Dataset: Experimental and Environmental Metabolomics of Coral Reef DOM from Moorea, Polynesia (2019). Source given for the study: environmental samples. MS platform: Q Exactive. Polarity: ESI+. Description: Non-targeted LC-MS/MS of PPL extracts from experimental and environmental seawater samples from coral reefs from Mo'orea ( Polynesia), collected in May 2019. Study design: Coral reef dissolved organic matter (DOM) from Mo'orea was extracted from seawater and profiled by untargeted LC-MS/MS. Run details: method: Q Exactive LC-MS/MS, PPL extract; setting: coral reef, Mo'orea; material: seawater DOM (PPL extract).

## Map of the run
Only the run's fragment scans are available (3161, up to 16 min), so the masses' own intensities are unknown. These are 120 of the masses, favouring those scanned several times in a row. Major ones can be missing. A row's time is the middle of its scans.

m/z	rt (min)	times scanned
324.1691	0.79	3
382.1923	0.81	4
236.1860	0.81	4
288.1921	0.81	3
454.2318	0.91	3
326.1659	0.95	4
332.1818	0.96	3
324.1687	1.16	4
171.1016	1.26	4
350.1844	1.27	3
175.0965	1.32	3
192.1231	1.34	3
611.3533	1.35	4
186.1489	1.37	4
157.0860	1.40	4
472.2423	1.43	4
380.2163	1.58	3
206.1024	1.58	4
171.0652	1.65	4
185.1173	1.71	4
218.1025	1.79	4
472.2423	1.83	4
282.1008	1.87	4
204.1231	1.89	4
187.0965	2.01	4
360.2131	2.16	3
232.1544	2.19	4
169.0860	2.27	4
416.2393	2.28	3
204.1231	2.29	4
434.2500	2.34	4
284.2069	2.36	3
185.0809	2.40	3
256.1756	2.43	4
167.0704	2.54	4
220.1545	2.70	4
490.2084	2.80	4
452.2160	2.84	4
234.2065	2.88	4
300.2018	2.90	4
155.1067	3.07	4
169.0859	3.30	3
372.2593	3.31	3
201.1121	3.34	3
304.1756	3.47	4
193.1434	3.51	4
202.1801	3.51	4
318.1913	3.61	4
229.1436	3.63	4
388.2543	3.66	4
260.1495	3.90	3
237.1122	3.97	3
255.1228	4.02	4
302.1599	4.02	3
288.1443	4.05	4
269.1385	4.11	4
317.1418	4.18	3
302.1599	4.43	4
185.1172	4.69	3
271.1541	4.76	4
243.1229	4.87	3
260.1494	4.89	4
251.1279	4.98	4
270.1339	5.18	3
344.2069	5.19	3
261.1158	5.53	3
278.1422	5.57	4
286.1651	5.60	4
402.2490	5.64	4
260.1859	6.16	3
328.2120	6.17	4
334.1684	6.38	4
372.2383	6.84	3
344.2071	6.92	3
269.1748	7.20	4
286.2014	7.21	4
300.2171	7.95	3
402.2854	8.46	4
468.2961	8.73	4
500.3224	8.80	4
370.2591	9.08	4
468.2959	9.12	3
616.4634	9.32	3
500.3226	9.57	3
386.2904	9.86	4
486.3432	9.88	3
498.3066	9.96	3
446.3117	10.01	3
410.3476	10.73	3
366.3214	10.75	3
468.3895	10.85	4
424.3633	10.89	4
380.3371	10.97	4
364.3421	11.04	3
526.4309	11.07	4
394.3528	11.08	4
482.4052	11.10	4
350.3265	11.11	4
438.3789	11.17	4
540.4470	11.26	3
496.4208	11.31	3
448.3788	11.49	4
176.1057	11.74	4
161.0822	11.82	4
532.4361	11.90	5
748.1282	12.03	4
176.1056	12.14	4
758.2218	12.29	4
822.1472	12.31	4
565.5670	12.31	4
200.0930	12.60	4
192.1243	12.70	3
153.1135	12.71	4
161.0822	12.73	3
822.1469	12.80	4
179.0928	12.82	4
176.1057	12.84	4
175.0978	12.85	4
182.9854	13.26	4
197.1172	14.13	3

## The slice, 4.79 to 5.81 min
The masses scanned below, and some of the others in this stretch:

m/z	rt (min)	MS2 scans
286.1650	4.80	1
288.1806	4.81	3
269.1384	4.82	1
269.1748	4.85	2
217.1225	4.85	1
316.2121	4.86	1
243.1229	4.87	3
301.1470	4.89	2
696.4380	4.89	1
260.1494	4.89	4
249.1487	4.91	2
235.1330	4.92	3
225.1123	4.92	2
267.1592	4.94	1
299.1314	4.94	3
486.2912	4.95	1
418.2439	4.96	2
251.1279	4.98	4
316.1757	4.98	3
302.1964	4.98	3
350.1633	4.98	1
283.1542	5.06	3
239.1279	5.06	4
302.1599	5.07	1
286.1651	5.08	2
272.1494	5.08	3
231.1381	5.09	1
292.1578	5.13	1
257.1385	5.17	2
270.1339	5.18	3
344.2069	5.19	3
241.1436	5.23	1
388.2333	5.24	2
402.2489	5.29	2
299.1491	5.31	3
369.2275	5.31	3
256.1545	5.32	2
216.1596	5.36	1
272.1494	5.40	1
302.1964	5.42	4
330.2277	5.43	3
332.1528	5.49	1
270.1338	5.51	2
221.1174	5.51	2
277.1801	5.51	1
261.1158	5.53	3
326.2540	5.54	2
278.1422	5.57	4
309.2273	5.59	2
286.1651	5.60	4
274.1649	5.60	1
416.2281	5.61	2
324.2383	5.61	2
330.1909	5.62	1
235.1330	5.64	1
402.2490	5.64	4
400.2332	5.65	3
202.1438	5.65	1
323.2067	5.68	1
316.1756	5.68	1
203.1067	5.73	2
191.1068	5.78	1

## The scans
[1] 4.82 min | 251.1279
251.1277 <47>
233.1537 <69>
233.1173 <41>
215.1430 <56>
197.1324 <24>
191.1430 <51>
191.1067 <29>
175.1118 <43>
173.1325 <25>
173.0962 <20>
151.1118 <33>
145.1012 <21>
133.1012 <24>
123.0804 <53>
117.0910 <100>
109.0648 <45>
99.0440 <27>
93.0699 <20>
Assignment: The ion is C14H19O4+.
Assigned peaks: 93.0699 C7H9+ | 99.0440 C5H7O2+ | 109.0648 C7H9O+ | 117.0910 C6H13O2+ | 151.1118 C10H15O+ | 173.0962 C12H13O+ (C2H6O3 lost) | 173.1325 C13H17+ (CH2O4 lost) | 175.1118 C12H15O+ (C2H4O3 lost) | 191.1067 C12H15O2+ (C2H4O2 lost) | 233.1173 C14H17O3+ (H2O lost) | 251.1277 C14H19O4+ precursor

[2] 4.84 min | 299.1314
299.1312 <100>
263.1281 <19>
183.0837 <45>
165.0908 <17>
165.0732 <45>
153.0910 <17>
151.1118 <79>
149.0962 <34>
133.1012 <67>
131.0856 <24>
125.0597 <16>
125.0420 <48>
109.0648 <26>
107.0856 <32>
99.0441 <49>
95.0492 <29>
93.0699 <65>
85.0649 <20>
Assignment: The ion is C15H23O4S+.
Assigned peaks: 85.0649 C5H9O+ | 93.0699 C7H9+ | 95.0492 C6H7O+ | 99.0441 C5H7O2+ | 107.0856 C8H11+ | 109.0648 C7H9O+ | 125.0420 C7H9S+ | 125.0597 C7H9O2+ | 131.0856 C10H11+ | 151.1118 C10H15O+ | 153.0910 C9H13O2+ | 165.0732 C10H13S+ | 165.0908 C10H13O2+ | 183.0837 C10H15OS+ | 263.1281 C15H19O4+ | 299.1312 C15H23O4S+ precursor

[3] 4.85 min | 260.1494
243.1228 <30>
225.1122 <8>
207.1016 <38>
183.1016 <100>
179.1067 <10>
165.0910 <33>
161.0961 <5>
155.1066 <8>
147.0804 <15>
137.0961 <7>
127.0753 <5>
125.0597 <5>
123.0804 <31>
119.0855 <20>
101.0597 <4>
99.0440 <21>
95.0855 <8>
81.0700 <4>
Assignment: Likely formula C12H18O5 ([M+NH4]+, ion C12H22NO5+).
Assigned peaks: 95.0855 C7H11+ | 99.0440 C5H7O2+ | 101.0597 C5H9O2+ | 119.0855 C9H11+ | 125.0597 C7H9O2+ | 127.0753 C7H11O2+ | 137.0961 C9H13O+ | 147.0804 C10H11O+ | 155.1066 C9H15O2+ | 161.0961 C11H13O+ | 165.0910 C10H13O2+ | 179.1067 C11H15O2+ | 183.1016 C10H15O3+ (C2H7NO2 lost) | 207.1016 C12H15O3+ (2 H2O + NH3 lost) | 225.1122 C12H17O4+ (H2O + NH3 lost) | 243.1228 C12H19O5+ (NH3 lost)
Structure candidates for C12H18O5 [M+NH4]+, most likely first: [(5R,10S)-10-methyl-2,7-dioxooxecan-5-yl] acetate, CC(=O)OC1CCC(=O)OC(C)CCC(=O)C1, p=0.14 | none of these, p=0.86

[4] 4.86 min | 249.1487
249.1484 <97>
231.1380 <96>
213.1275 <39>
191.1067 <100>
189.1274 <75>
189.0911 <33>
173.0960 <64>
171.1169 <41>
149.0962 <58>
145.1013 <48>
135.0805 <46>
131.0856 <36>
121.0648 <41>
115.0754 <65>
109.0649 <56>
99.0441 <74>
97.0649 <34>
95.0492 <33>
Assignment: The ion is C15H21O3+.
Assigned peaks: 95.0492 C6H7O+ | 97.0649 C6H9O+ | 99.0441 C5H7O2+ | 109.0649 C7H9O+ | 115.0754 C6H11O2+ | 121.0648 C8H9O+ | 131.0856 C10H11+ | 171.1169 C13H15+ (C2H6O3 lost) | 173.0960 C12H13O+ (C3H8O2 lost) | 189.0911 C12H13O2+ (C3H8O lost) | 189.1274 C13H17O+ (C2H4O2 lost) | 191.1067 C12H15O2+ (C3H6O lost) | 213.1275 C15H17O+ (2 H2O lost) | 231.1380 C15H19O2+ (H2O lost) | 249.1484 C15H21O3+ precursor

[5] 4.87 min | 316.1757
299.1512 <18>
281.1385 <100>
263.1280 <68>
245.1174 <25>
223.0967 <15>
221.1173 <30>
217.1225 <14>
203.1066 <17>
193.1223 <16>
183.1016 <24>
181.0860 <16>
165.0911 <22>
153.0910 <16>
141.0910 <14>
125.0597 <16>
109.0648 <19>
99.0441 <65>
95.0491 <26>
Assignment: Likely formula C15H22O6 ([M+NH4]+, ion C15H26NO6+).
Assigned peaks: 95.0491 C6H7O+ | 99.0441 C5H7O2+ | 109.0648 C7H9O+ | 125.0597 C7H9O2+ | 141.0910 C8H13O2+ | 153.0910 C9H13O2+ | 165.0911 C10H13O2+ | 181.0860 C10H13O3+ | 183.1016 C10H15O3+ | 193.1223 C12H17O2+ | 203.1066 C13H15O2+ | 217.1225 C14H17O2+ | 221.1173 C13H17O3+ | 223.0967 C12H15O4+ | 245.1174 C15H17O3+ | 263.1280 C15H19O4+ (2 H2O + NH3 lost) | 281.1385 C15H21O5+ (H2O + NH3 lost)

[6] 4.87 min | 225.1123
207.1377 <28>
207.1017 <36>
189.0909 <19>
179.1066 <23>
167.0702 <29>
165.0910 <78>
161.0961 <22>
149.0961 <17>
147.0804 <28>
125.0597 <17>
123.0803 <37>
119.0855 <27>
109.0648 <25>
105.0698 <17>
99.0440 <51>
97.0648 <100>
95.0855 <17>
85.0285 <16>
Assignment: The ion is C12H17O4+.
Assigned peaks: 85.0285 C4H5O2+ | 95.0855 C7H11+ | 97.0648 C6H9O+ | 99.0440 C5H7O2+ | 105.0698 C8H9+ | 109.0648 C7H9O+ | 119.0855 C9H11+ | 125.0597 C7H9O2+ | 147.0804 C10H11O+ (C2H6O3 lost) | 161.0961 C11H13O+ (CH2O2 + H2O lost) | 165.0910 C10H13O2+ (C2H4O2 lost) | 167.0702 C9H11O3+ (C3H6O lost) | 179.1066 C11H15O2+ (CH2O2 lost) | 189.0909 C12H13O2+ (2 H2O lost) | 207.1017 C12H15O3+ (H2O lost)

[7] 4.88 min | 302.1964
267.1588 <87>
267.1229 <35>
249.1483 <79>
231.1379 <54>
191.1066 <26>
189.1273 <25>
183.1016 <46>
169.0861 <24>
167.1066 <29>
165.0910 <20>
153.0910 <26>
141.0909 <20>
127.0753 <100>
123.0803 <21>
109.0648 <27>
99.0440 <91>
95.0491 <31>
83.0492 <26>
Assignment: The ion is C15H28NO5+.
Assigned peaks: 83.0492 C5H7O+ | 95.0491 C6H7O+ | 99.0440 C5H7O2+ | 109.0648 C7H9O+ | 127.0753 C7H11O2+ | 141.0909 C8H13O2+ | 153.0910 C9H13O2+ | 165.0910 C10H13O2+ | 167.1066 C10H15O2+ | 169.0861 C9H13O3+ | 183.1016 C10H15O3+ | 189.1273 C13H17O+ | 191.1066 C12H15O2+ | 231.1379 C15H19O2+ | 249.1483 C15H21O3+ (2 H2O + NH3 lost) | 267.1588 C15H23O4+ (H2O + NH3 lost)

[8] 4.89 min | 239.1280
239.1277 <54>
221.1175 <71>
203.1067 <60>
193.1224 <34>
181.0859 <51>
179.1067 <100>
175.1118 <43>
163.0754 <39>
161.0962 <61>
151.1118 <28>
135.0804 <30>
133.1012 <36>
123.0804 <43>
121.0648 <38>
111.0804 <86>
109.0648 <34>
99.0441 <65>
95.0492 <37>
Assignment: Likely formula C13H18O4 ([M+H]+, ion C13H19O4+).
Assigned peaks: 95.0492 C6H7O+ | 99.0441 C5H7O2+ | 109.0648 C7H9O+ | 111.0804 C7H11O+ | 121.0648 C8H9O+ | 151.1118 C10H15O+ (C3H4O3 lost) | 161.0962 C11H13O+ (C2H6O3 lost) | 163.0754 C10H11O2+ (C3H8O2 lost) | 175.1118 C12H15O+ (CH2O2 + H2O lost) | 179.1067 C11H15O2+ (C2H4O2 lost) | 181.0859 C10H13O3+ (C3H6O lost) | 193.1224 C12H17O2+ (CH2O2 lost) | 203.1067 C13H15O2+ (2 H2O lost) | 221.1175 C13H17O3+ (H2O lost) | 239.1277 C13H19O4+ precursor

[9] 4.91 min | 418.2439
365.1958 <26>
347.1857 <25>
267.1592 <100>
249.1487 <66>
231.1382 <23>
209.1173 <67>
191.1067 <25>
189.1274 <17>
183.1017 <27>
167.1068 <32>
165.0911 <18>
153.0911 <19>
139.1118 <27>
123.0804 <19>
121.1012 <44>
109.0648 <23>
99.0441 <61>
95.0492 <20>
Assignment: Likely formula C20H32O8 ([M+NH4]+, ion C20H36NO8+).
Assigned peaks: 95.0492 C6H7O+ | 99.0441 C5H7O2+ | 109.0648 C7H9O+ | 139.1118 C9H15O+ | 153.0911 C9H13O2+ | 165.0911 C10H13O2+ | 167.1068 C10H15O2+ | 183.1017 C10H15O3+ | 189.1274 C13H17O+ | 191.1067 C12H15O2+ | 209.1173 C12H17O3+ | 267.1592 C15H23O4+ | 347.1857 C20H27O5+ | 365.1958 C20H29O6+ (2 H2O + NH3 lost)

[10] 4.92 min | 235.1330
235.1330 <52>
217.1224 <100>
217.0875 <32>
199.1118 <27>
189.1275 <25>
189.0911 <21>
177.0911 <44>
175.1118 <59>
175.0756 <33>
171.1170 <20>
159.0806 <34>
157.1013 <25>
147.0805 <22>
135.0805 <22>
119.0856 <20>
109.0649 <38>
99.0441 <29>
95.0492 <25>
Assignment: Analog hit: Dihydroartemisinin | CC1CCC2C(C)C(O)OC3OC4(C)CCC1C32OO4 | [M+H-2H2O]+ | delta -14.0157 | -CH2. (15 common, 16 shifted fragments) Ion formula C14H19O3+. The scaffold is a hypothesis.
Assigned peaks: 95.0492 C6H7O+ | 109.0649 C7H9O+ | 119.0856 C9H11+ | 147.0805 C10H11O+ (C4H8O2 lost) | 157.1013 C12H13+ (C2H6O3 lost) | 159.0806 C11H11O+ (C3H8O2 lost) | 171.1170 C13H15+ (CH2O2 + H2O lost) | 175.1118 C12H15O+ (C2H4O2 lost) | 177.0911 C11H13O2+ (C3H6O lost) | 189.1275 C13H17O+ (CH2O2 lost) | 199.1118 C14H15O+ (2 H2O lost) | 217.1224 C14H17O2+ (H2O lost) | 235.1330 C14H19O3+ precursor

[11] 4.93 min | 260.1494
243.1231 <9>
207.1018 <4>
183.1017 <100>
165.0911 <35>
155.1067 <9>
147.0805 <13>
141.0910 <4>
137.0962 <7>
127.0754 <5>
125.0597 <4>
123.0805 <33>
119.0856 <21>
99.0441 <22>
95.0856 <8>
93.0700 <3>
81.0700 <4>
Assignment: The ion is C12H22NO5+.
Assigned peaks: 81.0700 C6H9+ | 95.0856 C7H11+ | 99.0441 C5H7O2+ | 119.0856 C9H11+ | 125.0597 C7H9O2+ | 127.0754 C7H11O2+ | 137.0962 C9H13O+ | 147.0805 C10H11O+ | 155.1067 C9H15O2+ | 165.0911 C10H13O2+ | 183.1017 C10H15O3+ (C2H7NO2 lost) | 243.1231 C12H19O5+ (NH3 lost)

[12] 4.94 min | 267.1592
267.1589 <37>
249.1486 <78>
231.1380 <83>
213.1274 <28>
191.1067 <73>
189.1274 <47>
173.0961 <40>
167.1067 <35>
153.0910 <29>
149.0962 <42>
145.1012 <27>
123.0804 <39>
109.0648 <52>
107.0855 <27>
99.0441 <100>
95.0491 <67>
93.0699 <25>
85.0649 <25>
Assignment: The ion is C15H23O4+.
Assigned peaks: 85.0649 C5H9O+ | 93.0699 C7H9+ | 95.0491 C6H7O+ | 99.0441 C5H7O2+ | 107.0855 C8H11+ | 109.0648 C7H9O+ | 153.0910 C9H13O2+ | 167.1067 C10H15O2+ | 173.0961 C12H13O+ | 189.1274 C13H17O+ (C2H6O3 lost) | 191.1067 C12H15O2+ (C3H8O2 lost) | 213.1274 C15H17O+ (3 H2O lost) | 231.1380 C15H19O2+ (2 H2O lost) | 249.1486 C15H21O3+ (H2O lost) | 267.1589 C15H23O4+ precursor

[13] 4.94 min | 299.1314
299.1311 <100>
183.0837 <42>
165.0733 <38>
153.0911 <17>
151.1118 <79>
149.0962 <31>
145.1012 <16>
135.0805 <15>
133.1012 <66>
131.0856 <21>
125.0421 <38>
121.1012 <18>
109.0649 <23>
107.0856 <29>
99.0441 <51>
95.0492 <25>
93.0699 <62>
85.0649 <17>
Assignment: The ion is C15H23O4S+.
Assigned peaks: 85.0649 C5H9O+ | 93.0699 C7H9+ | 95.0492 C6H7O+ | 99.0441 C5H7O2+ | 107.0856 C8H11+ | 109.0649 C7H9O+ | 125.0421 C7H9S+ | 131.0856 C10H11+ | 151.1118 C10H15O+ | 153.0911 C9H13O2+ | 165.0733 C10H13S+ | 183.0837 C10H15OS+ | 299.1311 C15H23O4S+ precursor

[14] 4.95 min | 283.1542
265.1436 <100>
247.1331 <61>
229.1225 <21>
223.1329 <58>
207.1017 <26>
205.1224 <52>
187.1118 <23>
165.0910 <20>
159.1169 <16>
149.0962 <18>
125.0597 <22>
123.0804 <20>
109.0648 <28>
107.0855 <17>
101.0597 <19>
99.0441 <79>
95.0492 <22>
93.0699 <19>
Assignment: The ion is C15H23O5+.
Assigned peaks: 93.0699 C7H9+ | 95.0492 C6H7O+ | 99.0441 C5H7O2+ | 101.0597 C5H9O2+ | 107.0855 C8H11+ | 109.0648 C7H9O+ | 125.0597 C7H9O2+ | 159.1169 C12H15+ | 165.0910 C10H13O2+ | 187.1118 C13H15O+ | 205.1224 C13H17O2+ (C2H6O3 lost) | 207.1017 C12H15O3+ (C3H8O2 lost) | 223.1329 C13H19O3+ (C2H4O2 lost) | 229.1225 C15H17O2+ (3 H2O lost) | 247.1331 C15H19O3+ (2 H2O lost) | 265.1436 C15H21O4+ (H2O lost)

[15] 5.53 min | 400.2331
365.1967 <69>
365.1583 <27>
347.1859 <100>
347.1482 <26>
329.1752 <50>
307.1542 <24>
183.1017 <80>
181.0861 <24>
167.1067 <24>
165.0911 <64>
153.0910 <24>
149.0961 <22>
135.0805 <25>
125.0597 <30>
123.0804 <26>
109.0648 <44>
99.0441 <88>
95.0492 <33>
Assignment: Likely formula C20H30O7 ([M+NH4]+, ion C20H34NO7+).
Assigned peaks: 95.0492 C6H7O+ | 99.0441 C5H7O2+ | 109.0648 C7H9O+ | 125.0597 C7H9O2+ | 153.0910 C9H13O2+ | 165.0911 C10H13O2+ | 167.1067 C10H15O2+ | 181.0861 C10H13O3+ | 183.1017 C10H15O3+ | 307.1542 C17H23O5+ | 329.1752 C20H25O4+ | 347.1859 C20H27O5+ (2 H2O + NH3 lost) | 365.1967 C20H29O6+ (H2O + NH3 lost)

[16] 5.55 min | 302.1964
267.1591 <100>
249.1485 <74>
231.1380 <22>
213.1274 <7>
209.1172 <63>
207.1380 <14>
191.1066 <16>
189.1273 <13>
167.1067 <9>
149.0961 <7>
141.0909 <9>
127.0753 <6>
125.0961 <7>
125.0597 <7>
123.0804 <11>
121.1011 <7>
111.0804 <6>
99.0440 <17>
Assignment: The ion is C15H28NO5+.
Assigned peaks: 99.0440 C5H7O2+ | 111.0804 C7H11O+ | 125.0597 C7H9O2+ | 125.0961 C8H13O+ | 127.0753 C7H11O2+ | 141.0909 C8H13O2+ | 167.1067 C10H15O2+ | 189.1273 C13H17O+ | 191.1066 C12H15O2+ | 207.1380 C13H19O2+ | 209.1172 C12H17O3+ | 213.1274 C15H17O+ | 231.1380 C15H19O2+ | 249.1485 C15H21O3+ (2 H2O + NH3 lost) | 267.1591 C15H23O4+ (H2O + NH3 lost)

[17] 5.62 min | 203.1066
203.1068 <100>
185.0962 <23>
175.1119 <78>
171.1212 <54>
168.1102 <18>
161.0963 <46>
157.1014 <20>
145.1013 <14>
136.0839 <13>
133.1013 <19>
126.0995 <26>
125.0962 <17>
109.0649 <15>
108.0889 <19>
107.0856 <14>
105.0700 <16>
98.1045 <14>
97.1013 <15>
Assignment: The ion is C13H15O2+.
Assigned peaks: 105.0700 C8H9+ (C5H6O2 lost) | 107.0856 C8H11+ (C5H4O2 lost) | 109.0649 C7H9O+ (C6H6O lost) | 157.1014 C12H13+ (CH2O2 lost) | 161.0963 C11H13O+ (C2H2O lost) | 175.1119 C12H15O+ (CO lost) | 185.0962 C13H13O+ (H2O lost) | 203.1068 C13H15O2+ precursor

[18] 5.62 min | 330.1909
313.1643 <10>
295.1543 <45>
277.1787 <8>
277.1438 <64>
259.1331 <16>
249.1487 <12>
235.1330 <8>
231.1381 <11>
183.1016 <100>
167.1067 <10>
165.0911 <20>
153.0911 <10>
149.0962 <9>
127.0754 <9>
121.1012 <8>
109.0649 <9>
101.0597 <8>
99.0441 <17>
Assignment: Likely formula C16H24O6 ([M+NH4]+, ion C16H28NO6+).
Assigned peaks: 99.0441 C5H7O2+ | 101.0597 C5H9O2+ | 109.0649 C7H9O+ | 127.0754 C7H11O2+ | 153.0911 C9H13O2+ | 165.0911 C10H13O2+ | 167.1067 C10H15O2+ | 183.1016 C10H15O3+ | 231.1381 C15H19O2+ | 235.1330 C14H19O3+ | 249.1487 C15H21O3+ | 259.1331 C16H19O3+ | 277.1438 C16H21O4+ (2 H2O + NH3 lost) | 295.1543 C16H23O5+ (H2O + NH3 lost) | 313.1643 C16H25O6+ (NH3 lost)

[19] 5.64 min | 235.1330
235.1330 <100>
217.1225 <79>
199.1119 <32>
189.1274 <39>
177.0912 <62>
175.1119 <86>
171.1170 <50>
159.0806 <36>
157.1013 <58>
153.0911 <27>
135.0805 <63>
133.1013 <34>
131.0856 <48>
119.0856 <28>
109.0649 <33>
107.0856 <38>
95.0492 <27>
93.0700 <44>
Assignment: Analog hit: Dihydroartemisinin | CC1CCC2C(C)C(O)OC3OC4(C)CCC1C32OO4 | [M+H-2H2O]+ | delta -14.0157 | -CH2. 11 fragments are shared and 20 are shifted. That gives C14H19O3+. The link is tentative.
Assigned peaks: 93.0700 C7H9+ | 95.0492 C6H7O+ | 107.0856 C8H11+ | 109.0649 C7H9O+ | 119.0856 C9H11+ | 131.0856 C10H11+ | 157.1013 C12H13+ (C2H6O3 lost) | 159.0806 C11H11O+ (C3H8O2 lost) | 171.1170 C13H15+ (CH2O2 + H2O lost) | 175.1119 C12H15O+ (C2H4O2 lost) | 177.0912 C11H13O2+ (C3H6O lost) | 189.1274 C13H17O+ (CH2O2 lost) | 199.1119 C14H15O+ (2 H2O lost) | 217.1225 C14H17O2+ (H2O lost) | 235.1330 C14H19O3+ precursor

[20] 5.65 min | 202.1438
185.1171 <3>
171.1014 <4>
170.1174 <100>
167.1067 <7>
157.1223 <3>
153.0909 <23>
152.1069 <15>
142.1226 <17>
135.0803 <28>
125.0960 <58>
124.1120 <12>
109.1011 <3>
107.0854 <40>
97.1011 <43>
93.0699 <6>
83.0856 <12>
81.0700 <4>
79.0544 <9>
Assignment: The ion is C10H20NO3+.
Assigned peaks: 79.0544 C6H7+ | 83.0856 C6H11+ | 93.0699 C7H9+ | 97.1011 C7H13+ | 107.0854 C8H11+ | 124.1120 C8H14N+ (C2H6O3 lost) | 125.0960 C8H13O+ (C2H7NO2 lost) | 142.1226 C8H16NO+ (C2H4O2 lost) | 152.1069 C9H14NO+ | 153.0909 C9H13O2+ | 167.1067 C10H15O2+ (H2O + NH3 lost) | 170.1174 C9H16NO2+ (CH4O lost)

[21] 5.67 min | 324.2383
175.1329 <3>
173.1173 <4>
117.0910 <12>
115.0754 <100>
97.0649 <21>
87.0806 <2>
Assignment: The ion is C15H34NO6+.
Assigned peaks: 97.0649 C6H9O+ | 115.0754 C6H11O2+ | 117.0910 C6H13O2+

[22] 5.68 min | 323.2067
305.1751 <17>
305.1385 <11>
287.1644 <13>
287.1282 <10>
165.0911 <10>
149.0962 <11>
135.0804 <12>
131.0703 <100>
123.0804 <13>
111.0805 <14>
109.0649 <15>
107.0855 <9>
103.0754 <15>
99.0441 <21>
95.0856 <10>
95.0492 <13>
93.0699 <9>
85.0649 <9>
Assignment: The ion is C15H31O7+. This ion alone may not settle the call.
Assigned peaks: 85.0649 C5H9O+ | 93.0699 C7H9+ | 95.0492 C6H7O+ | 95.0856 C7H11+ | 99.0441 C5H7O2+ | 103.0754 C5H11O2+ | 107.0855 C8H11+ | 109.0649 C7H9O+ | 111.0805 C7H11O+ | 131.0703 C6H11O3+ | 165.0911 C10H13O2+

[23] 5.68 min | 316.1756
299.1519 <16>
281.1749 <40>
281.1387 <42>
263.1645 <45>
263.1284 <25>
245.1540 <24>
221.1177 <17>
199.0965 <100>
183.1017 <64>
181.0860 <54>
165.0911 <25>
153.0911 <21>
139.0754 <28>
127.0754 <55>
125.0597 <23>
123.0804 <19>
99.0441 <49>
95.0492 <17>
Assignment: Likely formula C15H22O6 ([M+NH4]+, ion C15H26NO6+).
Assigned peaks: 95.0492 C6H7O+ | 99.0441 C5H7O2+ | 125.0597 C7H9O2+ | 127.0754 C7H11O2+ | 139.0754 C8H11O2+ | 153.0911 C9H13O2+ | 165.0911 C10H13O2+ | 181.0860 C10H13O3+ | 183.1017 C10H15O3+ | 199.0965 C10H15O4+ | 221.1177 C13H17O3+ | 263.1284 C15H19O4+ (2 H2O + NH3 lost) | 281.1387 C15H21O5+ (H2O + NH3 lost)

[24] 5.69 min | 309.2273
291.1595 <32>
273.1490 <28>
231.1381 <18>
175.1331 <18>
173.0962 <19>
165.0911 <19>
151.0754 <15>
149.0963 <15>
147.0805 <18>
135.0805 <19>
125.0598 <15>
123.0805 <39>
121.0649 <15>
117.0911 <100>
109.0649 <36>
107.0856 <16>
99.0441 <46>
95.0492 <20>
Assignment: Likely formula C15H32O6 ([M+H]+, ion C15H33O6+).
Assigned peaks: 95.0492 C6H7O+ | 99.0441 C5H7O2+ | 107.0856 C8H11+ | 109.0649 C7H9O+ | 117.0911 C6H13O2+ | 121.0649 C8H9O+ | 125.0598 C7H9O2+ | 147.0805 C10H11O+ | 151.0754 C9H11O2+ | 165.0911 C10H13O2+ | 175.1331 C9H19O3+

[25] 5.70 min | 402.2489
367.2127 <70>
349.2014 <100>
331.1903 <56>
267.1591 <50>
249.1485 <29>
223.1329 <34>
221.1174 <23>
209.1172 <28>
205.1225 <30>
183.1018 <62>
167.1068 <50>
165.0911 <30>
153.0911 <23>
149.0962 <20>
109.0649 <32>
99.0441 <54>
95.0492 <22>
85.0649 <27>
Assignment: Likely formula C20H32O7 ([M+NH4]+, ion C20H36NO7+).
Assigned peaks: 85.0649 C5H9O+ | 95.0492 C6H7O+ | 99.0441 C5H7O2+ | 109.0649 C7H9O+ | 153.0911 C9H13O2+ | 165.0911 C10H13O2+ | 167.1068 C10H15O2+ | 183.1018 C10H15O3+ | 205.1225 C13H17O2+ | 209.1172 C12H17O3+ | 221.1174 C13H17O3+ | 223.1329 C13H19O3+ | 267.1591 C15H23O4+ | 331.1903 C20H27O4+ | 349.2014 C20H29O5+ (2 H2O + NH3 lost) | 367.2127 C20H31O6+ (H2O + NH3 lost)

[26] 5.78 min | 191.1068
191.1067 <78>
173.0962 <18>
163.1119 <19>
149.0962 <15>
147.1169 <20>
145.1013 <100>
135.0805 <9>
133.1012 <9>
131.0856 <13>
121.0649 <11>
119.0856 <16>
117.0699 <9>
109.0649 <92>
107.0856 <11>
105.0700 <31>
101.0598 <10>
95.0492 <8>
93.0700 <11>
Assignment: The ion is C12H15O2+.
Assigned peaks: 93.0700 C7H9+ (C5H6O2 lost) | 95.0492 C6H7O+ (C6H8O lost) | 101.0598 C5H9O2+ (C7H6 lost) | 105.0700 C8H9+ (C4H6O2 lost) | 107.0856 C8H11+ (C4H4O2 lost) | 109.0649 C7H9O+ (C5H6O lost) | 117.0699 C9H9+ (C3H6O2 lost) | 119.0856 C9H11+ (C3H4O2 lost) | 121.0649 C8H9O+ (C4H6O lost) | 131.0856 C10H11+ (C2H4O2 lost) | 147.1169 C11H15+ (CO2 lost) | 163.1119 C11H15O+ (CO lost) | 173.0962 C12H13O+ (H2O lost) | 191.1067 C12H15O2+ precursor

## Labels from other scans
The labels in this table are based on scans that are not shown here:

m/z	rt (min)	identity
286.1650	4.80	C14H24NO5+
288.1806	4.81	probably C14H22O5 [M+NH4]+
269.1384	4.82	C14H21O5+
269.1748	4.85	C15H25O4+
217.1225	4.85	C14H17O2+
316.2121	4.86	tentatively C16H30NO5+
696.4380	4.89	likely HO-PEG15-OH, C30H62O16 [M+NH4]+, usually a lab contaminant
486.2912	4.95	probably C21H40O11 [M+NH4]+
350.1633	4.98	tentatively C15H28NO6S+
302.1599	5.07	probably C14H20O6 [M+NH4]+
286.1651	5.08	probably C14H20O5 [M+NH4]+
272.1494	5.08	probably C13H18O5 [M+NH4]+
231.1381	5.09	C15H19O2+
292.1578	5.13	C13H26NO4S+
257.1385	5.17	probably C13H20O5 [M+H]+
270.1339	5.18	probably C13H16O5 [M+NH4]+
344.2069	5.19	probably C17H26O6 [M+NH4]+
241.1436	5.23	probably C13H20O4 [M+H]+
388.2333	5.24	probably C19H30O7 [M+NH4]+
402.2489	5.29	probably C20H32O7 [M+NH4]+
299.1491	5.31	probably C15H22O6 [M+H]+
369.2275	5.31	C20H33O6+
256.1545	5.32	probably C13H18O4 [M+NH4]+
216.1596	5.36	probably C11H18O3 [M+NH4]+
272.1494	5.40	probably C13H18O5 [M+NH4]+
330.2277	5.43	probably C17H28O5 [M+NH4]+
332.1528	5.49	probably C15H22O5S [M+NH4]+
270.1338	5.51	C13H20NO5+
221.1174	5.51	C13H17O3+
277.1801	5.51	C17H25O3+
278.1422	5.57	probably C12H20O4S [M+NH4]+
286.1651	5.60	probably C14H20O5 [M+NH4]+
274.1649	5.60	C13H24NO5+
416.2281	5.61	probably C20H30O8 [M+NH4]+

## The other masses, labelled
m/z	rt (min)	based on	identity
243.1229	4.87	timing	probably [M+H]+ of the molecule that gives 260.1494 (C12H18O5)
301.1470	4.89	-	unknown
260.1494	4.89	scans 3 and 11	probably C12H18O5 [M+NH4]+
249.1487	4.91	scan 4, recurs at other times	C15H21O3+ (perhaps background, or a peak's tail)
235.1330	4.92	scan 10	C14H19O3+
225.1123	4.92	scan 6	C12H17O4+
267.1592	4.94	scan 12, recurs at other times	C15H23O4+ (perhaps background, or a peak's tail)
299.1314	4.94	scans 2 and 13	C15H23O4S+
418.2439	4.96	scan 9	probably C20H32O8 [M+NH4]+
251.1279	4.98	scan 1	C14H19O4+
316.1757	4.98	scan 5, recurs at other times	probably C15H22O6 [M+NH4]+ (perhaps background, or a peak's tail)
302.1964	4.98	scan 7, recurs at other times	C15H28NO5+ (perhaps background, or a peak's tail)
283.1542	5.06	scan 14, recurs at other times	C15H23O5+ (perhaps background, or a peak's tail)
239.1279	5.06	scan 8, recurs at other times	probably C13H18O4 [M+H]+ (perhaps background, or a peak's tail)
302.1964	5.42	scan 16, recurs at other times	C15H28NO5+ (perhaps background, or a peak's tail)
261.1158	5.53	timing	probably [M+H]+ of the molecule that gives 278.1422 (C12H20O4S)
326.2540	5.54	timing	probably [M+NH4]+ of the molecule that gives 309.2273 (C15H32O6)
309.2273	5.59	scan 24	probably C15H32O6 [M+H]+
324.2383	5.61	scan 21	C15H34NO6+
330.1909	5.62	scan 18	probably C16H24O6 [M+NH4]+
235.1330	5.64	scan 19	C14H19O3+
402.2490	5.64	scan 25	probably C20H32O7 [M+NH4]+
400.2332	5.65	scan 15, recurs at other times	probably C20H30O7 [M+NH4]+ (perhaps background, or a peak's tail)
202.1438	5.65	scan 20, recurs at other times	C10H20NO3+ (perhaps background, or a peak's tail)
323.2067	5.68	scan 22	probably C15H31O7+
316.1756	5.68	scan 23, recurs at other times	probably C15H22O6 [M+NH4]+ (perhaps background, or a peak's tail)
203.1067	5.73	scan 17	C13H15O2+
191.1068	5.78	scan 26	C12H15O2+

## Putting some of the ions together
- At 4.89 min, 2 masses probably come from one molecule, C12H18O5: 260.1494 [M+NH4]+ and 243.1229 [M+H]+.
- At 5.57 min, 2 masses probably come from one molecule, C12H20O4S: 278.1422 [M+NH4]+ and 261.1158 [M+H]+.
- At 5.59 min, 2 masses probably come from one molecule, C15H32O6: 309.2273 [M+H]+ and 326.2540 [M+NH4]+.